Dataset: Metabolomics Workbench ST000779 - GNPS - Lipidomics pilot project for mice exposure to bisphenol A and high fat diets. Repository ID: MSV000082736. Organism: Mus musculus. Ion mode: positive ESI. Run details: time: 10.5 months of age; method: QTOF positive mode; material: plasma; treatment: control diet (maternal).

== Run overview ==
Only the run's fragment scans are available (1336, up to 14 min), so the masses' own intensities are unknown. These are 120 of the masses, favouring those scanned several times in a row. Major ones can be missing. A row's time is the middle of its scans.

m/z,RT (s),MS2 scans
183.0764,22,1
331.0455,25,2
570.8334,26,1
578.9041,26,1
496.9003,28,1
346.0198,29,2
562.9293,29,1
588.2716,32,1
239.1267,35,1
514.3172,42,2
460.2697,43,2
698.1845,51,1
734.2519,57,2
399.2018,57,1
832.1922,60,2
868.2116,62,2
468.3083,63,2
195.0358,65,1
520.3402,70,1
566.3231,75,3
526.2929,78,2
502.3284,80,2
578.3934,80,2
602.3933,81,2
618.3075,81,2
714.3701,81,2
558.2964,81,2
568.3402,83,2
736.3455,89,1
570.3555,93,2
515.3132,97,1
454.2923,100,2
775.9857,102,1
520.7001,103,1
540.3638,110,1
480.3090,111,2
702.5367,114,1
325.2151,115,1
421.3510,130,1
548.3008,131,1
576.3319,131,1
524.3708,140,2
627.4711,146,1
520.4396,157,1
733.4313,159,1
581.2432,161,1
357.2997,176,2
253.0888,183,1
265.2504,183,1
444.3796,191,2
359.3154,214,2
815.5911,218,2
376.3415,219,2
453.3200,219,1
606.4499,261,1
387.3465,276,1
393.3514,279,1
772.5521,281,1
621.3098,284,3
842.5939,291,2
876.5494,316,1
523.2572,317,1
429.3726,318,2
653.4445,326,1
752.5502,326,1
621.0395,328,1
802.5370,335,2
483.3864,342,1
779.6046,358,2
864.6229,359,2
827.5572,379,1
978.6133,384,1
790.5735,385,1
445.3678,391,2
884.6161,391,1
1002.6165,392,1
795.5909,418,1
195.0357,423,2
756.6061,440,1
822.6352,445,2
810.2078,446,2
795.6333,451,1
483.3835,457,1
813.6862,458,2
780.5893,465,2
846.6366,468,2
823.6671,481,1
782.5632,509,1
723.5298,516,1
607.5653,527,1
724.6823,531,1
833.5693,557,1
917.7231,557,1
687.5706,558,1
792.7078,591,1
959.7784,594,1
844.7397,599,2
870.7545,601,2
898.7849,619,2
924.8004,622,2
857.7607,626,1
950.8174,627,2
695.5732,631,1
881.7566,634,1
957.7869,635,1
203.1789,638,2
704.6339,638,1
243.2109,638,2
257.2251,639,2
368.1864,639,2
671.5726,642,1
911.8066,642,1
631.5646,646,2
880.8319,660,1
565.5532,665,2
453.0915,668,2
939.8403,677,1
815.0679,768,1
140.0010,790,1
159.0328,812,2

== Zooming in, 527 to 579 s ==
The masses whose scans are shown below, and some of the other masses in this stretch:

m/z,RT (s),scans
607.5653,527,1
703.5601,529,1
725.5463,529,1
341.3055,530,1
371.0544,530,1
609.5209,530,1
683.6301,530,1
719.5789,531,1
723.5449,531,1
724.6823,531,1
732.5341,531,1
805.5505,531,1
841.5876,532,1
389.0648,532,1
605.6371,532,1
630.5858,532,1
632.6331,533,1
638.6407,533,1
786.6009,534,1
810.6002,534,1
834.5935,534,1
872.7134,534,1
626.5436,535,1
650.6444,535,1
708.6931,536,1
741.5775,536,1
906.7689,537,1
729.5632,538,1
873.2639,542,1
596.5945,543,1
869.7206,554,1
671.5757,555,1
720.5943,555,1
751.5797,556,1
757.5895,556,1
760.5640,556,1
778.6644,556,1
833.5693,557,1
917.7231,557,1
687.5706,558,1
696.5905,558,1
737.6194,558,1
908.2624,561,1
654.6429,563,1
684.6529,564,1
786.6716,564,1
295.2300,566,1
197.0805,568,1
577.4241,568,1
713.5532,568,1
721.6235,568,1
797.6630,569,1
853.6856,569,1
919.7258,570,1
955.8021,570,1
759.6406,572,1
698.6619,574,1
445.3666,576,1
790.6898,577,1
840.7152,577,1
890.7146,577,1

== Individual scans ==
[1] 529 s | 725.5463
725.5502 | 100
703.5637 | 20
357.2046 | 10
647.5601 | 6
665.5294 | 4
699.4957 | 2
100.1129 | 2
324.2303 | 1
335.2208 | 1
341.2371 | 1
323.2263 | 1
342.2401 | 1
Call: Neutral losses: C2H4O2 to 665.5294. Low-mass fragments fit 100.1129 C6H14N+. No formula scored well. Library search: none.

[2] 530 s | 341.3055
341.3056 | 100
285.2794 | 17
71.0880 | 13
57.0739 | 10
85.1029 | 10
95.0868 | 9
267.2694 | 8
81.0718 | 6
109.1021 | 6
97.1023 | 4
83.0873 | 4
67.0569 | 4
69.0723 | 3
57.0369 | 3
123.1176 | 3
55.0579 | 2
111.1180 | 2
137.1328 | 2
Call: Ion formula C21H41O3+; adduct and structure open. This scan alone may not settle the call.

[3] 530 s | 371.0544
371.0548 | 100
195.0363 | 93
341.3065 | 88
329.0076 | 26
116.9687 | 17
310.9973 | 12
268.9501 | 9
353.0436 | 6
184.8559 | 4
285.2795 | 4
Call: Likely metal adduct ion. This scan alone may not settle the call.

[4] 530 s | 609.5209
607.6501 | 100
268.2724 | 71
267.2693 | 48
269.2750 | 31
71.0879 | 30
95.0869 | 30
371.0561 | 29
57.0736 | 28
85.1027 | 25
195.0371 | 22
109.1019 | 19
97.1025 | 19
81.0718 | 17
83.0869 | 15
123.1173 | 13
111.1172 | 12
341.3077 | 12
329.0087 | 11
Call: Low-mass fragments fit 123.1173 C9H15+, 111.1172 C8H15+, 109.1019 C8H13+. No formula scored well. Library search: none.

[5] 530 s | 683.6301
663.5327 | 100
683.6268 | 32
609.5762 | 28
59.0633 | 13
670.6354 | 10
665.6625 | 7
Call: Likely inorganic or metal-containing ion.

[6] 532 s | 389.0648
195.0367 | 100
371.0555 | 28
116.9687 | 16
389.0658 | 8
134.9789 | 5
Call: The ion at 195.0367 would be the monomer if this is a proton-bound dimer. Neutral losses: H2O to 371.0555. No formula scored well. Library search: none.

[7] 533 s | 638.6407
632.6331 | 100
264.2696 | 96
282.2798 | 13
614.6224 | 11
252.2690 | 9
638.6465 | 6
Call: Ion formula C41H84NO3+; adduct and structure open. Much of the strong signal is not assigned to this ion.

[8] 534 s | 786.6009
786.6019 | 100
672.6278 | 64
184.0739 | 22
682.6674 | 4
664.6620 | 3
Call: Tentative composition C44H85NO8P+.

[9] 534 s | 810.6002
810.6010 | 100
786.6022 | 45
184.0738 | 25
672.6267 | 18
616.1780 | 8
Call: phosphatidylcholine; PC 38:4; C46H84NO8P; [M+H]+. Only the total of carbons and double bonds is known.
Annotated peaks: 810.6010: C46H85NO8P+ precursor; 184.0738: C5H15NO4P+

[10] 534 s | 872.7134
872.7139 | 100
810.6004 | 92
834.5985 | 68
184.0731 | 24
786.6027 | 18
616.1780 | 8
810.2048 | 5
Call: Tentative composition C50H99NO8P+. Much of the strong signal is not assigned to this ion.

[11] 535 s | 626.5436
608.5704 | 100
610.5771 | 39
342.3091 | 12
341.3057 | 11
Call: Likely inorganic or metal-containing ion.

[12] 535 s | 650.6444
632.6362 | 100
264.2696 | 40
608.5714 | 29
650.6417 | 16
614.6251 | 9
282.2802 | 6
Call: Cer 18:1;O2/24:0, C42H83NO3, [M+H]+; ceramide by its class-specific fragments. Double-bond positions are not determined.
Annotated peaks: 650.6417: C42H84NO3+ precursor; 632.6362: C42H82NO2+ (H2O lost); 614.6251: C42H80NO+ (2 H2O lost); 282.2802: C18H36NO+; 264.2696: C18H34N+

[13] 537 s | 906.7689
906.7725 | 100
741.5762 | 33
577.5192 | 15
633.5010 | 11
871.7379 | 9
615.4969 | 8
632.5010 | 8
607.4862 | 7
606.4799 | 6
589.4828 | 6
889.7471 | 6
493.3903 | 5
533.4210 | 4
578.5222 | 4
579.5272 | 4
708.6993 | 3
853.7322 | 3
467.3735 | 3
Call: Neutral losses: NH3 to 889.7471, H2O + NH3 to 871.7379. No formula scored well. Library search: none.

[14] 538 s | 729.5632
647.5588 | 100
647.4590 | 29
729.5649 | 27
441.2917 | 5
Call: Tentative formulas, best first: C40H77N2O9+, score 0.26. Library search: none.

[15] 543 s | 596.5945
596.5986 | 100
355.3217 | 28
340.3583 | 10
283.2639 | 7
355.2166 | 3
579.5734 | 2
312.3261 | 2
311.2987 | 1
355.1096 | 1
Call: Tentative formulas, best first: C38H78NO3+, score 0.28. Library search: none.

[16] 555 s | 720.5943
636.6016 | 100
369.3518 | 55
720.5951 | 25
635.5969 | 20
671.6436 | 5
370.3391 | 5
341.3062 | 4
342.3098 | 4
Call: Tentative composition C47H78NO4+. This scan alone may not settle the call.

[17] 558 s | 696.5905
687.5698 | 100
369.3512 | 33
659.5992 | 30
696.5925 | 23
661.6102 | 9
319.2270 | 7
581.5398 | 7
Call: Tentative composition C45H78NO4+. Much of the strong signal is not assigned to this ion.

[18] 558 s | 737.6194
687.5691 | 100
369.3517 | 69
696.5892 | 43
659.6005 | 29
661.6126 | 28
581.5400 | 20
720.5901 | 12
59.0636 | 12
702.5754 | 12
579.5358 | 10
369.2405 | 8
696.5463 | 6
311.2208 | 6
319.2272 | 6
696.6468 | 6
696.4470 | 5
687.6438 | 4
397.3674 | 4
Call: Tentative composition C47H81N2O4+. Another ion of the same compound would help confirm this.

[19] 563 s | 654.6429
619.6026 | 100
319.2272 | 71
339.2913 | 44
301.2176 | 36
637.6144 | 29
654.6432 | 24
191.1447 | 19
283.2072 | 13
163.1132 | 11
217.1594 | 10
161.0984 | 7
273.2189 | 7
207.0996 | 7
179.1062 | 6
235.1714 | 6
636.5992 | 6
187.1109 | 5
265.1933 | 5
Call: Tentative formulas, best first: C41H84NO4+, score 0.58. The first would be C41H80O4 as [M+NH4]+. Assuming C41H84NO4+: fragments: 637.6144 C41H81O4+, 619.6026 C41H79O3+, 339.2913 C21H39O3+, 217.1594 C15H21O+, 191.1447 C13H19O+, 163.1132 C11H15O+. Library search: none.

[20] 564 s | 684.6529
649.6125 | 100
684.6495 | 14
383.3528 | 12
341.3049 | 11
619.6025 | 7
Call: Tentative composition C42H86NO5+.
Annotated peaks: 684.6495: C42H86NO5+ precursor; 649.6125: C42H81O4+ (H2O + NH3 lost); 619.6025: C41H79O3+; 383.3528: C24H47O3+; 341.3049: C21H41O3+

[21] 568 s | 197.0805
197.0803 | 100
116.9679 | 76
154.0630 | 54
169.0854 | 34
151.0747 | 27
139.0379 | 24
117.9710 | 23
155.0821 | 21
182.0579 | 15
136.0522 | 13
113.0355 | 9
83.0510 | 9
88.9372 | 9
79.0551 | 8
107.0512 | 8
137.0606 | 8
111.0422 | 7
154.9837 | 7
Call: Ion C10H13O4+, likely [M+H]+ of C10H12O4; structure open.

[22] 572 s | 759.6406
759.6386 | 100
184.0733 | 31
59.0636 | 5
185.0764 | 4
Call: Lipid: SM 38:1;O2 (C43H87N2O6P, [M+H]+). Sum composition; the individual chains are not resolved.
Annotated peaks: 759.6386: C43H88N2O6P+ precursor; 184.0733: C5H15NO4P+

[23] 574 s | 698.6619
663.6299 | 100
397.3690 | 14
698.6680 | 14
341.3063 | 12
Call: Tentative composition C43H88NO5+.
Annotated peaks: 698.6680: C43H88NO5+ precursor; 663.6299: C43H83O4+ (H2O + NH3 lost); 397.3690: C25H49O3+; 341.3063: C21H41O3+

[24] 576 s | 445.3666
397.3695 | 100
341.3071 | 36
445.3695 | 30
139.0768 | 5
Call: Tentative composition C29H49O3+.

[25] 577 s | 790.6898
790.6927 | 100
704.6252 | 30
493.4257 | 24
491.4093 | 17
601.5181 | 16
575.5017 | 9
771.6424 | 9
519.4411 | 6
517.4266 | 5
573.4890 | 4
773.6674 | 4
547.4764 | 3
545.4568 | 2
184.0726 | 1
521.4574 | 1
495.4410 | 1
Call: Level 3: TG 46:3 | C49H88O6 | [M+NH4]+.
Annotated peaks: 790.6927: C49H92NO6+ precursor; 773.6674: C49H89O6+ (NH3 lost); 601.5181: C39H69O4+; 573.4890: C37H65O4+; 547.4764: C35H63O4+; 545.4568: C35H61O4+; 521.4574: C33H61O4+; 519.4411: C33H59O4+; 517.4266: C33H57O4+; 495.4410: C31H59O4+; 493.4257: C31H57O4+; 491.4093: C31H55O4+

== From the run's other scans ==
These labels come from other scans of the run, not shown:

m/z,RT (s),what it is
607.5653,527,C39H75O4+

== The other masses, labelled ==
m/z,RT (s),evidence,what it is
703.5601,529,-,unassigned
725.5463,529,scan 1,unassigned
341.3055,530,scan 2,probably C21H41O3+
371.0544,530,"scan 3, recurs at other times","probably a metal adduct ion (perhaps background, or a peak's tail)"
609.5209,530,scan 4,unassigned
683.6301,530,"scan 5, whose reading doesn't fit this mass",unassigned
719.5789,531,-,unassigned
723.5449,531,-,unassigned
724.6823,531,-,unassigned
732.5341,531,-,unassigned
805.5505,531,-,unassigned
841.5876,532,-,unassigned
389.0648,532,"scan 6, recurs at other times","unassigned (perhaps background, or a peak's tail)"
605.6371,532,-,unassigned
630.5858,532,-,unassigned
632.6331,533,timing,probably [M+H-H2O]+ of the molecule that gives 650.6444 (Cer 18:1;O2/24:0)
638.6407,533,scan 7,probably C41H84NO3+ (the spectrum may be mixed)
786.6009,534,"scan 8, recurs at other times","tentatively C44H85NO8P+ (perhaps background, or a peak's tail)"
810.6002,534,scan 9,"PC 38:4, C46H84NO8P [M+H]+"
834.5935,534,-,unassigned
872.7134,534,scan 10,tentatively C50H99NO8P+ (the spectrum may be mixed)
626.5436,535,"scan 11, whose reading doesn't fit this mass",unassigned
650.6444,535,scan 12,"Cer 18:1;O2/24:0, C42H83NO3 [M+H]+"
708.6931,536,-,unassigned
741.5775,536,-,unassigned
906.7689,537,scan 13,unassigned
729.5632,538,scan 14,unassigned
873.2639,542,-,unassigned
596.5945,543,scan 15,unassigned
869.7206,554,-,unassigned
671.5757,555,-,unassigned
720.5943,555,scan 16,tentatively C47H78NO4+
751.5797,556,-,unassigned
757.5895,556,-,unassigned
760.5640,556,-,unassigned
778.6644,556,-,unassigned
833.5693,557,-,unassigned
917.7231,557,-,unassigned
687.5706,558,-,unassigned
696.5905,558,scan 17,tentatively C45H78NO4+ (the spectrum may be mixed)
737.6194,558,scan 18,tentatively C47H81N2O4+
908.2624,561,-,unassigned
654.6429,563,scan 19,unassigned
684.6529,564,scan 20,tentatively C42H86NO5+
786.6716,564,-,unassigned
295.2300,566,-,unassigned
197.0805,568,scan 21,probably C10H12O4 [M+H]+
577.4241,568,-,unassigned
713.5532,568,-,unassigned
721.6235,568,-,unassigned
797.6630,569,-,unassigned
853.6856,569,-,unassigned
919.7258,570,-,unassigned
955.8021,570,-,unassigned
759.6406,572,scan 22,"SM 38:1;O2, C43H87N2O6P [M+H]+"
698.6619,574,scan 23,tentatively C43H88NO5+
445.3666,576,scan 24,tentatively C29H49O3+
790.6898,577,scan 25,"TG 46:3, C49H88O6 [M+NH4]+"
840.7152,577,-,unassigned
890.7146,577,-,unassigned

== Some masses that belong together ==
- At 535 s, 2 masses probably come from one molecule, Cer 18:1;O2/24:0 (C42H83NO3): 650.6444 [M+H]+ and 632.6331 [M+H-H2O]+.